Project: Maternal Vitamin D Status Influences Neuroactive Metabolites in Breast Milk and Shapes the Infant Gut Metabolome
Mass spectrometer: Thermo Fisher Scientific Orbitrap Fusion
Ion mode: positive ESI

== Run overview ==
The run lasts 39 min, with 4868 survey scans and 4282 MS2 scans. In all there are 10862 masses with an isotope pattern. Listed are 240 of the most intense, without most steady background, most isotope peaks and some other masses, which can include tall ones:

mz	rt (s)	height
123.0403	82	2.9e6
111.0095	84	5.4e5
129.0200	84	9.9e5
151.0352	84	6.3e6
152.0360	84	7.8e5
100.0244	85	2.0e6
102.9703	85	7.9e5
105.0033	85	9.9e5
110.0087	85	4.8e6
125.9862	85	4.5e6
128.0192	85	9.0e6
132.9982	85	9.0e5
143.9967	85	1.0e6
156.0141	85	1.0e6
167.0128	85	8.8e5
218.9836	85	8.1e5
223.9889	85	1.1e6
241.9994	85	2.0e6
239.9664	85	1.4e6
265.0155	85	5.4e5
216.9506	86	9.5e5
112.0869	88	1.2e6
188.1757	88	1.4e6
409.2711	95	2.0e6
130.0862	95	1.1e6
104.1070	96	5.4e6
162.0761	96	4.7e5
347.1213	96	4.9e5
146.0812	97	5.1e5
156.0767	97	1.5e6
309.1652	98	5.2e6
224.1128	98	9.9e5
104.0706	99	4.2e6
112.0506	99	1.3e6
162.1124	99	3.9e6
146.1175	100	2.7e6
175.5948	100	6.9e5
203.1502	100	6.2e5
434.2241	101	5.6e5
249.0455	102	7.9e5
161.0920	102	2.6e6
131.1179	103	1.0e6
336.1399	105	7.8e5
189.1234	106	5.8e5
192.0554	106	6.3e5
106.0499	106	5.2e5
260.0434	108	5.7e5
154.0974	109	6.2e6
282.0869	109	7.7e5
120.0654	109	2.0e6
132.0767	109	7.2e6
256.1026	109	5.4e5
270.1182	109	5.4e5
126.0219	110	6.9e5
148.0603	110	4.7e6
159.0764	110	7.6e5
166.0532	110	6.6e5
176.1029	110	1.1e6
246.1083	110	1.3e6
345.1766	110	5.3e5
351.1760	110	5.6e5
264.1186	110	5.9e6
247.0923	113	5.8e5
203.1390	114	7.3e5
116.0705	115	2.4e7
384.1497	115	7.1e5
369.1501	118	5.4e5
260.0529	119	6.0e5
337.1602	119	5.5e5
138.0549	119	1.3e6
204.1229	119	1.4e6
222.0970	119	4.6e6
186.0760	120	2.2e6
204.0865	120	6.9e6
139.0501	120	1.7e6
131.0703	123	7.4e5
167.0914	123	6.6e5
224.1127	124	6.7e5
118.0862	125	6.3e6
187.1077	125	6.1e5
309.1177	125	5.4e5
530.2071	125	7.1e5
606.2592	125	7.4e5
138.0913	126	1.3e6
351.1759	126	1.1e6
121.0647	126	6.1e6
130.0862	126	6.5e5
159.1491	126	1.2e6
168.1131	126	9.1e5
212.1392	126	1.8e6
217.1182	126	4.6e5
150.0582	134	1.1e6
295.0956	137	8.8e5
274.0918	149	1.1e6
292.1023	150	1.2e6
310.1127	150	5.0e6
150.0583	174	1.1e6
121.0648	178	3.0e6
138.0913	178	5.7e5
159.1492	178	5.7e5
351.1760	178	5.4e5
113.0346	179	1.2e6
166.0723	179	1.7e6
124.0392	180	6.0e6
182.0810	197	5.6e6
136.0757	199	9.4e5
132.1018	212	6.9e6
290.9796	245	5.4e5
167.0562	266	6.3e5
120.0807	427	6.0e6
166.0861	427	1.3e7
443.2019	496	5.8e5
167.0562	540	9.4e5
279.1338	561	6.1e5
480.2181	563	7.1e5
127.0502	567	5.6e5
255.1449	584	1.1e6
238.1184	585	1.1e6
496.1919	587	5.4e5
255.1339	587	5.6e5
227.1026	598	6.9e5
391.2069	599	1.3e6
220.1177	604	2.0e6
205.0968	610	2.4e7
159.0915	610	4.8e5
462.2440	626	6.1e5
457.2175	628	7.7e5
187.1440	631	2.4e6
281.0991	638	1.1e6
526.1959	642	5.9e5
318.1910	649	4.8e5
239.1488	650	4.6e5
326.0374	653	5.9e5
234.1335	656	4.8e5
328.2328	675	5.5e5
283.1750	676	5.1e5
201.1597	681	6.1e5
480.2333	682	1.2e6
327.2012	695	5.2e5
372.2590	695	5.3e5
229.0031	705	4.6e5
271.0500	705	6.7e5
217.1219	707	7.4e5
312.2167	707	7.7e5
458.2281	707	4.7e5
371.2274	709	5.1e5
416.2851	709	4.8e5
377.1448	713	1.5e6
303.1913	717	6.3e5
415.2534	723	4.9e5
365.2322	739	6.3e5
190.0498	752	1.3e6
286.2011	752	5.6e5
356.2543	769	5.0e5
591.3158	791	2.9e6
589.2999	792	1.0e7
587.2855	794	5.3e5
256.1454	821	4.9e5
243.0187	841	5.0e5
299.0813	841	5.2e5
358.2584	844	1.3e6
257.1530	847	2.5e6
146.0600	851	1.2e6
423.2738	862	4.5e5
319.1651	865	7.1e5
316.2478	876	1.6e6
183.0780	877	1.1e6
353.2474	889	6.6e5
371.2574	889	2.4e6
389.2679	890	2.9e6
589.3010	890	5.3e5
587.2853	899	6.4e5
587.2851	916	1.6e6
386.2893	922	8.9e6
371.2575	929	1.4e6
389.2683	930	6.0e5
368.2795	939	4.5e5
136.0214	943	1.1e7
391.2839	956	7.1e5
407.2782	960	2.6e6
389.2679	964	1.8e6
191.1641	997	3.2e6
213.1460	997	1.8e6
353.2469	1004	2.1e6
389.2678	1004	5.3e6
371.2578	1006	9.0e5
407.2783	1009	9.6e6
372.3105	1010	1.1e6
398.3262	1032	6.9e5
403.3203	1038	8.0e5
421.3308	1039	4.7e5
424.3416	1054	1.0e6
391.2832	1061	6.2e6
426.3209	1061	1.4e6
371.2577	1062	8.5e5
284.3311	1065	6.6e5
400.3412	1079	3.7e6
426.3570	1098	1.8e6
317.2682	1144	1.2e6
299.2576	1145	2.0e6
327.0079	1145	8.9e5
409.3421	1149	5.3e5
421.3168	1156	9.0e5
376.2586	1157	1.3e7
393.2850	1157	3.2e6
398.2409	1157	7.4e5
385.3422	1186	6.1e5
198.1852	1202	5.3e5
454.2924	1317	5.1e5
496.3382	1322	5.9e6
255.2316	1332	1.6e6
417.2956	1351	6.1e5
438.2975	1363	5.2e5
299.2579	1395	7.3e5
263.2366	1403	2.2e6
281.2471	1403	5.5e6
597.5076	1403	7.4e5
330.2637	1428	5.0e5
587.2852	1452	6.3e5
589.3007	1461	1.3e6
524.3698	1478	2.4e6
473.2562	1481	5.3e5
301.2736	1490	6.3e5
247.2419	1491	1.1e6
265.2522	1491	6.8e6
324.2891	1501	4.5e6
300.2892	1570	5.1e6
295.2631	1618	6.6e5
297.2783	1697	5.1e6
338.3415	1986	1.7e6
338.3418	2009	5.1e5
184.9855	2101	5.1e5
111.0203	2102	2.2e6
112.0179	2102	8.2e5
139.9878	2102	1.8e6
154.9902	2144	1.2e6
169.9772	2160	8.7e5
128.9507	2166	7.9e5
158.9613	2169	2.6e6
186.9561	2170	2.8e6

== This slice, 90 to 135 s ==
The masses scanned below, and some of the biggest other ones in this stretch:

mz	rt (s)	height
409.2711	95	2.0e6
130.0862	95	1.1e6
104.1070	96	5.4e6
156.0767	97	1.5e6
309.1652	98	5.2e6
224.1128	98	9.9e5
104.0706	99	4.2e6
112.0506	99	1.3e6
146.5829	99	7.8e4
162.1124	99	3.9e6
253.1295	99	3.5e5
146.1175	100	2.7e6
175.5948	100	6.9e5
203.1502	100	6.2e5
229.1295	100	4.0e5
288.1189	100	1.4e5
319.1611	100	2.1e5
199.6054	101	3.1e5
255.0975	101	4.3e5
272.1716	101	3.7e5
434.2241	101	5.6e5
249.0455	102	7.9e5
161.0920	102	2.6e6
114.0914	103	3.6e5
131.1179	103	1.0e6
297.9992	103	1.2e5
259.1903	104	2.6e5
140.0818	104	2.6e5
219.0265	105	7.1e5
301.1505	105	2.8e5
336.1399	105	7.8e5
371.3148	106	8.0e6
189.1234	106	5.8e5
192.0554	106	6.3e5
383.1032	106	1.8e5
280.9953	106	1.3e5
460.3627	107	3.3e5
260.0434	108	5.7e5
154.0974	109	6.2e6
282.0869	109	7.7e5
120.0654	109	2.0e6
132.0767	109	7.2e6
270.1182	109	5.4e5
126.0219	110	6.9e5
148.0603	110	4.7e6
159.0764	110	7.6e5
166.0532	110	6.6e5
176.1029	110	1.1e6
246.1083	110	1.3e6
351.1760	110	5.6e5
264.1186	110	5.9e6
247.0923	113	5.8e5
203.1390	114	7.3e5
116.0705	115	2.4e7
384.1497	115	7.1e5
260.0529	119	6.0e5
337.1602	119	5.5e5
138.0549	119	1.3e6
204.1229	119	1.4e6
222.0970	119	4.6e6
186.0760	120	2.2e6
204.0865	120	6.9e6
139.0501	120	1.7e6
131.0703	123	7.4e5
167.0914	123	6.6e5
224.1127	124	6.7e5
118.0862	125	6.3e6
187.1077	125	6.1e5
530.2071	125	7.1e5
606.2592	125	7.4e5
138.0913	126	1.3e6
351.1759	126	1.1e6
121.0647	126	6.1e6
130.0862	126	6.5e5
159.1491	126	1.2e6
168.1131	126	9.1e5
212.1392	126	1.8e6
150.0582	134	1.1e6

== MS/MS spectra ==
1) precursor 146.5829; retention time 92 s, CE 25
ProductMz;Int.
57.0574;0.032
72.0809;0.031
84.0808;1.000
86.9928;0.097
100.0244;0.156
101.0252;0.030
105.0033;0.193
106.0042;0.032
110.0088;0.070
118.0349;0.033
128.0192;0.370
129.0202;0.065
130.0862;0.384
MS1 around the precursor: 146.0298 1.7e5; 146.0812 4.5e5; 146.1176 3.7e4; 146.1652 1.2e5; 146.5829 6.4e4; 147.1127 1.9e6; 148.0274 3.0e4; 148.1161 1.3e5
No confident match or formula. The spectrum may be mixed.

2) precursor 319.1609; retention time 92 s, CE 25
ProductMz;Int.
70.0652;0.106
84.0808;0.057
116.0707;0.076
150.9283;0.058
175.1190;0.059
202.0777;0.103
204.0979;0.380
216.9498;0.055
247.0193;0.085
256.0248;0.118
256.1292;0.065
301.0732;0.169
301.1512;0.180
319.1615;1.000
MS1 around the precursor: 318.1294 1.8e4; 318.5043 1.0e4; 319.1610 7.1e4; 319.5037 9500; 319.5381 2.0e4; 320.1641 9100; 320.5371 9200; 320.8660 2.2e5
Ion formula probably C12H23N4O6+. Confidence 0.56.
Peak assignments: 70.0652 C4H8N+; 84.0808 C5H10N+; 116.0707 C5H10NO2+; 175.1190 C6H15N4O2+; 204.0979 C7H14N3O4+; 256.1292 C11H18N3O4+ (CH5NO2 lost); 301.1512 C12H21N4O5+ (H2O lost); 319.1615 C12H23N4O6+ precursor
Chance of each structure for C12H22N4O6 [M+H]+: Imidazolone A, NC(CCCN=C1NC(=O)C(CC(O)C(O)CO)N1)C(=O)O (29%); other (71%)

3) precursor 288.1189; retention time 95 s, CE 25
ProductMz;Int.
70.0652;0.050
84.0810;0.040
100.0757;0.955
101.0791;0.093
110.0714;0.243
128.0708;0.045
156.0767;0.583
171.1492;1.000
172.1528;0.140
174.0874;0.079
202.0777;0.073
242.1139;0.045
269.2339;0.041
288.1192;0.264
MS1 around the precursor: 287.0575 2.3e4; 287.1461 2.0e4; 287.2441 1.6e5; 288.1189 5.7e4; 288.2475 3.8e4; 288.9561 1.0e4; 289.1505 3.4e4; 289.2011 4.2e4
Ion formula probably C11H18N3O6+. This scan alone may not settle the call. Confidence 0.82.
Peak assignments: 70.0652 C4H8N+; 100.0757 C5H10NO+; 110.0714 C5H8N3+; 128.0708 C6H10NO2+; 156.0767 C6H10N3O2+; 174.0874 C6H12N3O3+; 242.1139 C10H16N3O4+ (CH2O2 lost); 288.1192 C11H18N3O6+ precursor
Chance of each structure for C11H17N3O6 [M+H]+: n-ribosylhistidine, NC(Cc1cn(C2OC(CO)C(O)C2O)cn1)C(=O)O (21%); other (79%)

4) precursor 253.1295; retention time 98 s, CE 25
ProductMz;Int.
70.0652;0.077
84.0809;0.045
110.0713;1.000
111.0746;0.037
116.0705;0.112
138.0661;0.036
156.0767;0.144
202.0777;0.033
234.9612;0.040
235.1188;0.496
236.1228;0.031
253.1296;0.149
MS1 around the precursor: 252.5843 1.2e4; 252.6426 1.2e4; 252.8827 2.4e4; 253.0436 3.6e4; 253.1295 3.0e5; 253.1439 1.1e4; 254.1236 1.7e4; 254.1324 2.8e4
Tentatively Histidylproline, NC(Cc1c[nH]cn1)C(=O)N1CCCC1C(=O)O or a related isomer (C11H16N4O3, [M+H]+). Confidence 0.54. Likely class: Carboxylic acids and derivatives.
Peak assignments: 70.0652 C4H8N+; 84.0809 C5H10N+; 110.0713 C5H8N3+; 116.0705 C5H10NO2+; 156.0767 C6H10N3O2+ (C5H7NO lost); 235.1188 C11H15N4O2+ (H2O lost); 253.1296 C11H17N4O3+ precursor

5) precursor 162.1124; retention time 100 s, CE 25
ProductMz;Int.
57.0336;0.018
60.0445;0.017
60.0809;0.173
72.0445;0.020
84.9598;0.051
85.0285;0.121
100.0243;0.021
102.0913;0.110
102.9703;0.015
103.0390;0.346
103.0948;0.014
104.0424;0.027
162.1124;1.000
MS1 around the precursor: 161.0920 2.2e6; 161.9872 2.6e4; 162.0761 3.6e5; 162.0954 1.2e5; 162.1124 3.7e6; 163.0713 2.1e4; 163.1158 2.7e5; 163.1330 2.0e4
Ion formula C7H16NO3+; adduct and structure open. Confidence 1.00. Likely class: Organonitrogen compounds.
Peak assignments: 57.0336 C3H5O+; 60.0445 C2H6NO+; 60.0809 C3H10N+; 72.0445 C3H6NO+ (C4H10O2 lost); 85.0285 C4H5O2+; 102.0913 C5H12NO+ (C2H4O2 lost); 103.0390 C4H7O3+ (C3H9N lost); 162.1124 C7H16NO3+ precursor

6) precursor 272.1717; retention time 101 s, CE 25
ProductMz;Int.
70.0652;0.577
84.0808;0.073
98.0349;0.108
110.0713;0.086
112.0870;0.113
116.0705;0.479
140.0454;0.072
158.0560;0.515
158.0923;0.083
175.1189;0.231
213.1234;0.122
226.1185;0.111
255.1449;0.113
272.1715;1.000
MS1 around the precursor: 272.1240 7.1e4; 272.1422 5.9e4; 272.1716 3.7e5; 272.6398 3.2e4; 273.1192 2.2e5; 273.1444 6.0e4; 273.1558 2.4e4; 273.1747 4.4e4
Likely formula C11H21N5O3 ([M+H]+, ion C11H22N5O3+). Confidence 0.94. Likely class: Carboxylic acids and derivatives.
Peak assignments: 70.0652 C4H8N+; 84.0808 C5H10N+; 98.0349 C3H4N3O+; 110.0713 C5H8N3+; 112.0870 C5H10N3+; 116.0705 C5H10NO2+; 140.0454 C5H6N3O2+; 158.0560 C5H8N3O3+; 158.0923 C6H12N3O2+; 175.1189 C6H15N4O2+ (C5H7NO lost); 213.1234 C10H17N2O3+ (CH5N3 lost); 226.1185 C10H16N3O3+ (CH6N2 lost); 255.1449 C11H19N4O3+ (NH3 lost); 272.1715 C11H22N5O3+ precursor
Chance of each structure for C11H21N5O3 [M+H]+: NC(N)=NCCCC(N)C(=O)N1CCCC1C(=O)O (26%); Prolylarginine, N=C(N)NCCCC(NC(=O)C1CCCN1)C(=O)O (11%); other (63%)

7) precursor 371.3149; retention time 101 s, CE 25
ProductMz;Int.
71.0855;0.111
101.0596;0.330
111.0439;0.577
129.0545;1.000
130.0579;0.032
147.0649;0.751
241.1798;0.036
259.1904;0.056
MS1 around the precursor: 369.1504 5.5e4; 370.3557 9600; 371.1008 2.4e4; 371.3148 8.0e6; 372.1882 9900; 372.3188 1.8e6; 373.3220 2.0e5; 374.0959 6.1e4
Di(2-ethylhexyl) adipate, C22H42O4, [M+H]+, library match (level 2). SMILES CCCCC(CC)COC(=O)CCCCC(=O)OCC(CC)CCCC. Compound class: Lipids and lipid-like molecules / Fatty Acyls.
Peak assignments: 71.0855 C5H11+; 101.0596 C5H9O2+; 111.0439 C6H7O2+; 129.0545 C6H9O3+; 147.0649 C6H11O4+; 241.1798 C14H25O3+ (piece *C(=O)CCCCC(=O)OCC(CC)CCCC); 259.1904 C14H27O4+ (piece *OC(=O)CCCCC(=O)OCC(CC)CCCC)

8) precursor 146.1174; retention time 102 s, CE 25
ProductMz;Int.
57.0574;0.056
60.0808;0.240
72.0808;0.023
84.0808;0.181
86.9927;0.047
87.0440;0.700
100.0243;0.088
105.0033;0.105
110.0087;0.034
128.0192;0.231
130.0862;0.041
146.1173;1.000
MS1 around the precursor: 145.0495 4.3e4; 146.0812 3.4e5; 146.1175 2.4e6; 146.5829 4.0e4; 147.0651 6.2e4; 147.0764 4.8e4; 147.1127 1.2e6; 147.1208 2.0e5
Ion formula C7H16NO2+; adduct and structure open. Confidence 1.00.
Peak assignments: 60.0808 C3H10N+ (C4H6O2 lost); 84.0808 C5H10N+ (C2H6O2 lost); 87.0440 C4H7O2+ (C3H9N lost); 130.0862 C6H12NO2+ (CH4 lost); 146.1173 C7H16NO2+ precursor
Chance of each structure for C7H16NO2 [M]+: Acetylcholine, CC(=O)OCC[N+](C)(C)C (35%); 1-acetyloxyethyl(trimethyl)azanium, CC(=O)OC(C)[N+](C)(C)C (3%); 2-formyloxypropyl(trimethyl)azanium, CC(C[N+](C)(C)C)OC=O (3%); Deoxycarnitine, C[N+](C)(C)CCCC(=O)O (3%); other (56%)

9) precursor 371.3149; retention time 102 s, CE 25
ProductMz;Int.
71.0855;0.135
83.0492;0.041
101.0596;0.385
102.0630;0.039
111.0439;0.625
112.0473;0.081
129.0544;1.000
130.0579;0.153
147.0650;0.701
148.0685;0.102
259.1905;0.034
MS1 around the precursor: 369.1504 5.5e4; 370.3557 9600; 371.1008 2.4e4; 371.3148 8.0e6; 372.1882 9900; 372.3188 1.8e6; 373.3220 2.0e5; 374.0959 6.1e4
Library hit: Di(2-ethylhexyl) adipate; C22H42O4; [M+H]+; CCCCC(CC)COC(=O)CCCCC(=O)OCC(CC)CCCC. (Lipids and lipid-like molecules / Fatty Acyls).
Peak assignments: 71.0855 C5H11+; 83.0492 C5H7O+; 101.0596 C5H9O2+; 111.0439 C6H7O2+; 129.0544 C6H9O3+; 147.0650 C6H11O4+; 259.1905 C14H27O4+ (piece *OC(=O)CCCCC(=O)OCC(CC)CCCC)

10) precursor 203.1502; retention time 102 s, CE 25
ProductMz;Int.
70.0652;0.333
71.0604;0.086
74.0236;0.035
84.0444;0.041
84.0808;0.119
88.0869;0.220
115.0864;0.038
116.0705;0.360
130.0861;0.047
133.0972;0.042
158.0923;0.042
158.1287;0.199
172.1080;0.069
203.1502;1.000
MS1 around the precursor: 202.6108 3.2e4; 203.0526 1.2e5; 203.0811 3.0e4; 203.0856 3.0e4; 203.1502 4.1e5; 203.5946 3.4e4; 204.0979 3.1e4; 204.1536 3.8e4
[M+H]+ of C8H18N4O2; best candidate, uncertain: Symmetric dimethylarginine, CN=C(NC)NCCCC(N)C(=O)O. Confidence 0.51. Likely class: Carboxylic acids and derivatives.
Peak assignments: 70.0652 C4H8N+; 71.0604 C3H7N2+; 74.0236 C2H4NO2+; 84.0444 C4H6NO+; 84.0808 C5H10N+; 88.0869 C3H10N3+; 115.0864 C5H11N2O+ (C3H8N2O lost); 116.0705 C5H10NO2+ (C3H9N3 lost); 130.0861 C6H12NO2+ (C2H7N3 lost); 133.0972 C5H13N2O2+ (C3H6N2 lost); 158.0923 C6H12N3O2+ (C2H7N lost); 158.1287 C7H16N3O+ (CH3NO lost); 172.1080 C7H14N3O2+ (CH5N lost); 203.1502 C8H19N4O2+ precursor
Chance of each structure for C8H18N4O2 [M+H]+: Symmetric dimethylarginine, CN=C(NC)NCCCC(N)C(=O)O (51%); N,N-dimethylarginine, [H]N=C(NCCCC(N)C(=O)O)N(C)C (12%); other (37%)

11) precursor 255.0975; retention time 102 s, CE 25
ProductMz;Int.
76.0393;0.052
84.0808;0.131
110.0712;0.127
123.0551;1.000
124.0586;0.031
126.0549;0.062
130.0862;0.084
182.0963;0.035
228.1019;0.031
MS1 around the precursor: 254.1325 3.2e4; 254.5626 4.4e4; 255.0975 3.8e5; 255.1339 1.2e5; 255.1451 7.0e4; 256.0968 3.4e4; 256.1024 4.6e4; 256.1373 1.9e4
Formula C11H15N2O5, ion [M]+. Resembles Nicotinamide riboside (OC1C(CO)OC([n+]2cccc(C(N)=O)c2)C1O) but not peak for peak; possibly an isomer. Compound class: Organic oxygen compounds / Organooxygen compounds.
Peak assignments: 123.0551 C6H7N2O+

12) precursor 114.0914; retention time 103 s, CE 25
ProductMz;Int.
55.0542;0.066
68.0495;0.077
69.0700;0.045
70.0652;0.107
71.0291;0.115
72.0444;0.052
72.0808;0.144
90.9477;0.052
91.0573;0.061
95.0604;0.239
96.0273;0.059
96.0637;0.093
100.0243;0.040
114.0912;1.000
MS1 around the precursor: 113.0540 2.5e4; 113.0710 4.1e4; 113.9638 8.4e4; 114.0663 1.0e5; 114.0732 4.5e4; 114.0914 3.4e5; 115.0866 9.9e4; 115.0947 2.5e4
Ion formula C6H12NO+; adduct and structure open.

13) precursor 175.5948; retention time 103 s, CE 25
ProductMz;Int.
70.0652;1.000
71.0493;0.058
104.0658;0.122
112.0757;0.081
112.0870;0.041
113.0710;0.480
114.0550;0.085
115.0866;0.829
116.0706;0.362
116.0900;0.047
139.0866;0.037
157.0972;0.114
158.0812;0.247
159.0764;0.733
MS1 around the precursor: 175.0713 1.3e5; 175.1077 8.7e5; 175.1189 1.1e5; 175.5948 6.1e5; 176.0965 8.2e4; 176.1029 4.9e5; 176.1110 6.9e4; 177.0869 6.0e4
Reads as multiply charged ion. Another ion of the same compound would help confirm this. Confidence 0.90. The spectrum may be mixed.

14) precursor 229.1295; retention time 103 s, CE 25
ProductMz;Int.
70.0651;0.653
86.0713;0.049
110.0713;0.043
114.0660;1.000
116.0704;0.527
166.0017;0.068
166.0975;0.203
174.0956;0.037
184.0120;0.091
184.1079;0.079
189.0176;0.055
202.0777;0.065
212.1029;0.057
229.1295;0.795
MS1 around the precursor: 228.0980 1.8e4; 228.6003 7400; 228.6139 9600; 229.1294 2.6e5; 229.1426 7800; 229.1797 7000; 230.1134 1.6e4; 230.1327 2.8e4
Level 3: C9H16N4O3 | [M+H]+ | N(delta)-(5-Methyl-4-oxo-2-imidazolin-2-yl)ornithine or isomer | CC1N=C(NCCCC(N)C(=O)O)NC1=O The isomer Cc1[nH]c(NCCCC(N)C(=O)O)nc1O fits about as well. Class: Organic acids and derivatives / Carboxylic acids and derivatives.
Peak assignments: 70.0651 C4H8N+; 86.0713 C3H8N3+; 114.0660 C4H8N3O+; 116.0704 C5H10NO2+; 166.0975 C8H12N3O+ (CH5NO2 lost); 184.1079 C8H14N3O2+ (CH3NO lost); 212.1029 C9H14N3O3+ (NH3 lost); 229.1295 C9H17N4O3+ precursor

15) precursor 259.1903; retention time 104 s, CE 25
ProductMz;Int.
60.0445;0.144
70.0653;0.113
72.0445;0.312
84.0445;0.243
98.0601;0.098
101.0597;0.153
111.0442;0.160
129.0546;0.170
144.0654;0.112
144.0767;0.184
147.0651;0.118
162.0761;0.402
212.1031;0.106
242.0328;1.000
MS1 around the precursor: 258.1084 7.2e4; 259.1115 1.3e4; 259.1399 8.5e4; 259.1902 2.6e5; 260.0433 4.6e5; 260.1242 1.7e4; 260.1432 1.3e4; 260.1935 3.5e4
Small ions: 147.0651 C6H11O4+, 129.0546 C6H9O3+, 101.0597 C5H9O2+, 70.0653 C4H8N+.

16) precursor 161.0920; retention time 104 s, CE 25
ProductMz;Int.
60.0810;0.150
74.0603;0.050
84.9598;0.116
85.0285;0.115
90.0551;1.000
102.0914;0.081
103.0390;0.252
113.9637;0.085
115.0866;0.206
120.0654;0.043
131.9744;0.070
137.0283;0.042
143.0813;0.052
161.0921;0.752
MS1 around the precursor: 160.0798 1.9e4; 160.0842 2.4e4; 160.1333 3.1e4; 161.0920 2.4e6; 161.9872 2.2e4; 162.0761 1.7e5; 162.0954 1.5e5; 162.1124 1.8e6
Likely formula C6H12N2O3 ([M+H]+, ion C6H13N2O3+). Confidence 0.94. Likely class: Carboxylic acids and derivatives.
Peak assignments: 60.0810 C3H10N+; 74.0603 C3H8NO+ (C3H5NO2 lost); 85.0285 C4H5O2+ (C2H8N2O lost); 90.0551 C3H8NO2+ (C3H5NO lost); 102.0914 C5H12NO+ (CHNO2 lost); 103.0390 C4H7O3+ (C2H6N2 lost); 115.0866 C5H11N2O+ (CH2O2 lost); 120.0654 C4H10NO3+ (C2H3N lost); 143.0813 C6H11N2O2+ (H2O lost); 161.0921 C6H13N2O3+ precursor
Chance of each structure for C6H12N2O3 [M+H]+: alanyl-L-alanine, CC(N)C(=O)NC(C)C(=O)O (21%); beta-Ala-Ala, CC(NC(=O)CCN)C(=O)O (14%); other (65%)

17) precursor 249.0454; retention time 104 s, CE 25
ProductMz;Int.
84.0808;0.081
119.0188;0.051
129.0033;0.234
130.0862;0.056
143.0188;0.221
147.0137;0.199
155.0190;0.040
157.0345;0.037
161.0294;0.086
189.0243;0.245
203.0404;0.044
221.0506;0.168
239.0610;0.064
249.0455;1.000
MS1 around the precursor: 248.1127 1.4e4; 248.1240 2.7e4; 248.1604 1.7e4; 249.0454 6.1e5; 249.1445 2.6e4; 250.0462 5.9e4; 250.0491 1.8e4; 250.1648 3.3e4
Losses from the precursor: CO to 221.0506, CH2O2 to 203.0404, C2H4O2 to 189.0243.

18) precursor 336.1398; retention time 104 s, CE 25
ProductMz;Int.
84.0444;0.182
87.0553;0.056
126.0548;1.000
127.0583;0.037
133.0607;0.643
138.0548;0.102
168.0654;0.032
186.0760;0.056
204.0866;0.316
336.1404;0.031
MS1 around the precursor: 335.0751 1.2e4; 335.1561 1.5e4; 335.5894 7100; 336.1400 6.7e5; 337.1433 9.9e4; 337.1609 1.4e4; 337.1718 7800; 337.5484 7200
Level 2: Aspartylglycosamine | C12H21N3O8 | [M+H]+ | CC(=O)NC1C(NC(=O)CC(N)C(=O)O)OC(CO)C(O)C1O Isomers are not excluded. Class: Lipids and lipid-like molecules / Fatty Acyls.
Peak assignments: 84.0444 C4H6NO+; 87.0553 C3H7N2O+; 126.0548 C6H8NO2+; 133.0607 C4H9N2O3+ (piece *NC(=O)CC(N)C(=O)O); 138.0548 C7H8NO2+; 168.0654 C8H10NO3+; 186.0760 C8H12NO4+; 204.0866 C8H14NO5+ HexNAc oxonium; 336.1404 C12H22N3O8+ precursor

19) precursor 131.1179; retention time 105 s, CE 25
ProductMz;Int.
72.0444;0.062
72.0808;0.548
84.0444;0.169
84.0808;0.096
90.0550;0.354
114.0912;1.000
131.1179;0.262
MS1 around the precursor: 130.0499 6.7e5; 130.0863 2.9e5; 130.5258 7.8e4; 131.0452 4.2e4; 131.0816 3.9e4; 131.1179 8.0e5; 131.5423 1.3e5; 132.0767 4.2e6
N-acetylputrescine, C6H14N2O, [M+H]+, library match (level 2). SMILES CC(=O)NCCCCN Stereochemistry is not determined.
Peak assignments: 72.0444 C3H6NO+ (C3H9N lost); 72.0808 C4H10N+ (piece *CCCCN); 84.0808 C5H10N+ (CH5NO lost); 114.0912 C6H12NO+ (NH3 lost); 131.1179 C6H15N2O+ precursor

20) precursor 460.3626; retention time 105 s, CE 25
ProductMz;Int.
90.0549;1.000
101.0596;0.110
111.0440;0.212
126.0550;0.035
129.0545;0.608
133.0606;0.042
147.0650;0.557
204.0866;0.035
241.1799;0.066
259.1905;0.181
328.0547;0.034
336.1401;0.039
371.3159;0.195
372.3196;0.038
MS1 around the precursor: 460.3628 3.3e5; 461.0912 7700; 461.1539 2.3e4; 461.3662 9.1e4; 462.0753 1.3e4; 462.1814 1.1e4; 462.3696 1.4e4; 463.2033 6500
Formula candidates: C25H50NO6+ 0.77. If C25H50NO6+: fragment formulas: 371.3159 C22H43O4+, 259.1905 C14H27O4+, 241.1799 C14H25O3+, 147.0650 C6H11O4+, 129.0545 C6H9O3+, 111.0440 C6H7O2+, 101.0596 C5H9O2+.

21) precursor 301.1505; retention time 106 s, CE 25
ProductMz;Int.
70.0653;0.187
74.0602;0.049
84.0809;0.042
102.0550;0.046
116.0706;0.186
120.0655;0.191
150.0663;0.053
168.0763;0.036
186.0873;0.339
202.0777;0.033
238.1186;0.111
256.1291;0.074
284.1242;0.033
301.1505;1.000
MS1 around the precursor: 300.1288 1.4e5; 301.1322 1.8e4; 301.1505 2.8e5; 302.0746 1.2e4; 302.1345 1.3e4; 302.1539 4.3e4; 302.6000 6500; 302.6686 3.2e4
Likely formula C12H20N4O5 ([M+H]+, ion C12H21N4O5+). Confidence 0.95. Likely class: Carboxylic acids and derivatives.
Peak assignments: 70.0653 C4H8N+; 74.0602 C3H8NO+; 84.0809 C5H10N+; 102.0550 C4H8NO2+; 116.0706 C5H10NO2+; 120.0655 C4H10NO3+; 150.0663 C7H8N3O+; 168.0763 C7H10N3O2+; 186.0873 C7H12N3O3+; 238.1186 C11H16N3O3+ (CH5NO2 lost); 256.1291 C11H18N3O4+ (CH3NO lost); 284.1242 C12H18N3O5+ (NH3 lost); 301.1505 C12H21N4O5+ precursor

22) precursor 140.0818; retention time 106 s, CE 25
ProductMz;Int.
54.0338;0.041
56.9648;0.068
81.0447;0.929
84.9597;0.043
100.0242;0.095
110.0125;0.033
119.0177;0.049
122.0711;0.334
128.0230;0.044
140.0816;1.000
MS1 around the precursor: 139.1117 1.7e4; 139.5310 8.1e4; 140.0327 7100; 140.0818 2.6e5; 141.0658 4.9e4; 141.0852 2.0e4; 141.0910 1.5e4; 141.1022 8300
Likely 4-Amino-5-hydroxymethyl-2-methylpyrimidine, Cc1ncc(CO)c(=N)[nH]1 (C6H9N3O, [M+H]+). Confidence 0.77. Likely class: Diazines.
Peak assignments: 54.0338 C3H4N+ (C3H6N2O lost); 81.0447 C4H5N2+ (C2H5NO lost); 122.0711 C6H8N3+ (H2O lost); 140.0816 C6H10N3O+ precursor
Chance of each structure for C6H9N3O [M+H]+: 4-Amino-5-hydroxymethyl-2-methylpyrimidine, Cc1ncc(CO)c(=N)[nH]1 (77%); other (23%)

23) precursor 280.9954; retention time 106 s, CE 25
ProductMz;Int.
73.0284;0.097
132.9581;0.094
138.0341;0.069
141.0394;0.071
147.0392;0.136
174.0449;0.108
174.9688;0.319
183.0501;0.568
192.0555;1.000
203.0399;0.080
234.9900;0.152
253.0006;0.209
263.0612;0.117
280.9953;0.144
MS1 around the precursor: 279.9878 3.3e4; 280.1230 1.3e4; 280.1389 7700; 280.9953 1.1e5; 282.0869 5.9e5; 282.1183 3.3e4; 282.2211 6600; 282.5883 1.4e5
Losses from the precursor: CO to 253.0006, CH2O2 to 234.9900. Small ions: 73.0284 C3H5O2+.

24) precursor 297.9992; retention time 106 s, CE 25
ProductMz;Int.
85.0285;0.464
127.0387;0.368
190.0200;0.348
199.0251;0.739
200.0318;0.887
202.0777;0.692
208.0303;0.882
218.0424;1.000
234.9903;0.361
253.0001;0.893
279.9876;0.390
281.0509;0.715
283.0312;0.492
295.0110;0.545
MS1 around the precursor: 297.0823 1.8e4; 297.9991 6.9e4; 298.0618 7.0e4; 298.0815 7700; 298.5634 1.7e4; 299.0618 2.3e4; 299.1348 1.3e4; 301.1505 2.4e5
Ion formula C6H13KNO8S+; adduct and structure open. Another ion of the same compound would help confirm this. The spectrum may be mixed.

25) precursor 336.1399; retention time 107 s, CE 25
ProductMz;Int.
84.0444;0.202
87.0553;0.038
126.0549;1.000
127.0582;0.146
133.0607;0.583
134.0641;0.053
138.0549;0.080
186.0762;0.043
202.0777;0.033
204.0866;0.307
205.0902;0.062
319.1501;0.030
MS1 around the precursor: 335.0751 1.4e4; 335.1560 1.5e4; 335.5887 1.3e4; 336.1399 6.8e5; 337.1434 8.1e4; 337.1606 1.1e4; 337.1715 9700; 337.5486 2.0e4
C12H21N3O8, seen as [M+H]+. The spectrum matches Aspartylglycosamine, CC(=O)NC1C(NC(=O)CC(N)C(=O)O)OC(CO)C(O)C1O (MSI level 2). (Lipids and lipid-like molecules / Fatty Acyls).
Peak assignments: 84.0444 C4H6NO+; 87.0553 C3H7N2O+; 126.0549 C6H8NO2+; 133.0607 C4H9N2O3+ (piece *NC(=O)CC(N)C(=O)O); 138.0549 C7H8NO2+; 186.0762 C8H12NO4+; 204.0866 C8H14NO5+ HexNAc oxonium

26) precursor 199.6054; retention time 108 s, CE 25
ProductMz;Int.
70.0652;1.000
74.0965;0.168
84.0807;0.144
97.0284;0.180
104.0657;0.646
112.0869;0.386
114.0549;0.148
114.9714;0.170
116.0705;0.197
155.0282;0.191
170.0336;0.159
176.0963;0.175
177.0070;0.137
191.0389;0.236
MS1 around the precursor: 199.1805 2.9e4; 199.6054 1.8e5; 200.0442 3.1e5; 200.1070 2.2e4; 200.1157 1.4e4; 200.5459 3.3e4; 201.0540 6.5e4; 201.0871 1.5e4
Reads as multiply charged ion. Another ion of the same compound would help confirm this. Confidence 0.90. The spectrum may be mixed.

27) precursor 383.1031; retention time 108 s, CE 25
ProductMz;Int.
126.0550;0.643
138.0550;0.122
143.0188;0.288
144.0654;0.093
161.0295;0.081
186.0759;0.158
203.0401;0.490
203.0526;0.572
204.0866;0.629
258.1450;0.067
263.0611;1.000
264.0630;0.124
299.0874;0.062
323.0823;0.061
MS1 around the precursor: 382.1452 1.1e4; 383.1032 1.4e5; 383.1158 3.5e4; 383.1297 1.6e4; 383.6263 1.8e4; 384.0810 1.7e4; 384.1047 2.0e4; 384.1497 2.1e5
Losses from the precursor: C6H12O6 to 203.0401. Small ions: 144.0654 C6H10NO3+, 138.0550 C7H8NO2+, 126.0550 C6H8NO2+.

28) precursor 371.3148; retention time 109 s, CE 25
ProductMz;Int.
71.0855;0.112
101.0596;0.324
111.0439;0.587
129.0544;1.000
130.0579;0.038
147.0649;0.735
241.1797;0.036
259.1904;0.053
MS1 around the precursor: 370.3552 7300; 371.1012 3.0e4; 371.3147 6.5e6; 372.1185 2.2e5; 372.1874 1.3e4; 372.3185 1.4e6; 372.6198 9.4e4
Neutral formula C22H42O4 ([M+H]+); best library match Di(2-ethylhexyl) adipate, SMILES CCCCC(CC)COC(=O)CCCCC(=O)OCC(CC)CCCC. Isomers are not excluded. Class: Fatty Acyls.
Peak assignments: 71.0855 C5H11+; 101.0596 C5H9O2+; 111.0439 C6H7O2+; 129.0544 C6H9O3+; 147.0649 C6H11O4+; 241.1797 C14H25O3+ (piece *C(=O)CCCCC(=O)OCC(CC)CCCC); 259.1904 C14H27O4+ (piece *OC(=O)CCCCC(=O)OCC(CC)CCCC)

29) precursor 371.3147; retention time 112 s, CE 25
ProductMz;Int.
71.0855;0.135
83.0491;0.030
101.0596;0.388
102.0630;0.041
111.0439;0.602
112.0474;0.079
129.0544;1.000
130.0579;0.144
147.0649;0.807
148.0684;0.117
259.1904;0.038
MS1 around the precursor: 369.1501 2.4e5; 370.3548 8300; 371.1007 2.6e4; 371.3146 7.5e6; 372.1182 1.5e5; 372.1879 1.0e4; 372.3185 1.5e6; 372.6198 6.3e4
Di(2-ethylhexyl) adipate, C22H42O4, [M+H]+, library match (level 2). SMILES CCCCC(CC)COC(=O)CCCCC(=O)OCC(CC)CCCC. Belongs to Fatty Acyls.
Peak assignments: 71.0855 C5H11+; 83.0491 C5H7O+; 101.0596 C5H9O2+; 111.0439 C6H7O2+; 129.0544 C6H9O3+; 147.0649 C6H11O4+; 259.1904 C14H27O4+ (piece *OC(=O)CCCCC(=O)OCC(CC)CCCC)

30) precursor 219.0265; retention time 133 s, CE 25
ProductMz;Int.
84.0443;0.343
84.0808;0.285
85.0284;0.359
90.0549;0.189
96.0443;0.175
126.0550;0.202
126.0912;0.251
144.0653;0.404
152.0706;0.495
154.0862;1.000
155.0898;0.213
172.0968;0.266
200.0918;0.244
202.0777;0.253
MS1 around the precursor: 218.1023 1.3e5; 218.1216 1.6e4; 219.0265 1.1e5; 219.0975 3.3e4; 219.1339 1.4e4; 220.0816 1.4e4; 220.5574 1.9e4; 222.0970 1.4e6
Small ions: 90.0549 C3H8NO2+, 85.0284 C4H5O2+, 84.0443 C4H6NO+. Commonly read as 84.0443 (glutamate or glutamine fragment), though other structures fit.

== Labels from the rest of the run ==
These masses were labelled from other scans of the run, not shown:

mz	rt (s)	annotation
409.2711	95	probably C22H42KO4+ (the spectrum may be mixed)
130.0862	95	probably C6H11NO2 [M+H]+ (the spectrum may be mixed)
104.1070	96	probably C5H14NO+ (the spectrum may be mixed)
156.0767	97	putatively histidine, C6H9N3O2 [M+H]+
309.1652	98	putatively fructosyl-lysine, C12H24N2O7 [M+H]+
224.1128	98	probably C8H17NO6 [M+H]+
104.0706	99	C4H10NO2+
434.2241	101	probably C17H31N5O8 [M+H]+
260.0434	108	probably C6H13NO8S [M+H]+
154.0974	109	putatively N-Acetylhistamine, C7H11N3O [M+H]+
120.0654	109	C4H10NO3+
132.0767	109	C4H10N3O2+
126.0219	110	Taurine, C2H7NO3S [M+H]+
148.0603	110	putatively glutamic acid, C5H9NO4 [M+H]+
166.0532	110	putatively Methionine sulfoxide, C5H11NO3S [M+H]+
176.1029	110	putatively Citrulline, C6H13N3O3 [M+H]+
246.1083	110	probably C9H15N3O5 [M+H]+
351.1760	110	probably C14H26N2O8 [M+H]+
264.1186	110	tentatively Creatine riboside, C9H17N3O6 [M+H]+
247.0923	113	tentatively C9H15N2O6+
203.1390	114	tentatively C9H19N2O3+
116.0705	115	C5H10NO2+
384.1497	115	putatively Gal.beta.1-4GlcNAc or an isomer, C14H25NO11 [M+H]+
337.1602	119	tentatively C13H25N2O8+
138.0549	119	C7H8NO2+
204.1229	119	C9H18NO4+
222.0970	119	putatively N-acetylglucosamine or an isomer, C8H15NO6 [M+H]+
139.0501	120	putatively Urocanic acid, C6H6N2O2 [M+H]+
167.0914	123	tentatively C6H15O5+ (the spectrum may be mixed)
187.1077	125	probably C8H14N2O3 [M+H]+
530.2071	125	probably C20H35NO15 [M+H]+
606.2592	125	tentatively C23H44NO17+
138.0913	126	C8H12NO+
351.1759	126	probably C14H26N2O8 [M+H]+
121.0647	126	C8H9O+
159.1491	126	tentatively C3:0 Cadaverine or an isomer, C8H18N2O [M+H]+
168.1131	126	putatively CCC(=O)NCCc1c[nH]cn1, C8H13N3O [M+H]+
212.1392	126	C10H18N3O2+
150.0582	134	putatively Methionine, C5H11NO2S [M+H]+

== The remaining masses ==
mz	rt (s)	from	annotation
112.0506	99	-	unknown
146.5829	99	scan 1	unknown
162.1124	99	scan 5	C7H16NO3+
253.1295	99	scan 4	tentatively Histidylproline or an isomer, C11H16N4O3 [M+H]+
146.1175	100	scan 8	C7H16NO2+
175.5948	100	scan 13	probably a multiply charged ion
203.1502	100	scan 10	tentatively Symmetric dimethylarginine, C8H18N4O2 [M+H]+
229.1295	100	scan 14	tentatively N(delta)-(5-Methyl-4-oxo-2-imidazolin-2-yl)ornithine or an isomer, C9H16N4O3 [M+H]+
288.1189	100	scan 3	tentatively C11H18N3O6+
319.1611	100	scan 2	tentatively C12H23N4O6+
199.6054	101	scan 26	probably a multiply charged ion
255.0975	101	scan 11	tentatively Nicotinamide riboside or an isomer, C11H15N2O5 [M]+
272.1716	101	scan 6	probably C11H21N5O3 [M+H]+
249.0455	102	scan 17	unknown
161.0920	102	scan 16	probably C6H12N2O3 [M+H]+
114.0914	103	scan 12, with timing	probably [M+H-NH3]+ of the molecule that gives 131.1179 (putatively N-acetylputrescine)
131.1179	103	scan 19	putatively N-acetylputrescine, C6H14N2O [M+H]+
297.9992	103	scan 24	probably C6H13KNO8S+ (the spectrum may be mixed)
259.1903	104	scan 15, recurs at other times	unknown (perhaps background, or a peak's tail)
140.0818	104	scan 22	likely 4-Amino-5-hydroxymethyl-2-methylpyrimidine, C6H9N3O [M+H]+
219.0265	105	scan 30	unknown
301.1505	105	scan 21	probably C12H20N4O5 [M+H]+
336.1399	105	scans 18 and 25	putatively Aspartylglycosamine, C12H21N3O8 [M+H]+
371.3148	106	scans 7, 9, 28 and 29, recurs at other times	putatively Di(2-ethylhexyl) adipate, C22H42O4 [M+H]+, usually a lab contaminant (perhaps background, or a peak's tail)
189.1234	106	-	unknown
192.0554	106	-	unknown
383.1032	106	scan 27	unknown
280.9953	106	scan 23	unknown
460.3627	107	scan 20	unknown
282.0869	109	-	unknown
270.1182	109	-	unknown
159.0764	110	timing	probably [M+H-NH3]+ of the molecule that gives 176.1029 (putatively Citrulline)
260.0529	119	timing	probably [M+K]+ of the molecule that gives 222.0970 (putatively N-acetylglucosamine or an isomer)
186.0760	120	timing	probably [M+H-2H2O]+ of the molecule that gives 222.0970 (putatively N-acetylglucosamine or an isomer)
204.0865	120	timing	probably [M+H-H2O]+ of the molecule that gives 222.0970 (putatively N-acetylglucosamine or an isomer)
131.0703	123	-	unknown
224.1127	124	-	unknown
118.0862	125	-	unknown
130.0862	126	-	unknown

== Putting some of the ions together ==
- At 103 s, 2 masses probably come from one molecule, putatively N-acetylputrescine (C6H14N2O): 131.1179 [M+H]+ and 114.0914 [M+H-NH3]+.
- At 110 s, 2 masses probably come from one molecule, putatively Citrulline (C6H13N3O3): 176.1029 [M+H]+ and 159.0764 [M+H-NH3]+.
- At 119 s, 4 masses probably come from one molecule, putatively N-acetylglucosamine or an isomer (C8H15NO6): 222.0970 [M+H]+, 260.0529 [M+K]+, 204.0865 [M+H-H2O]+ and 186.0760 [M+H-2H2O]+.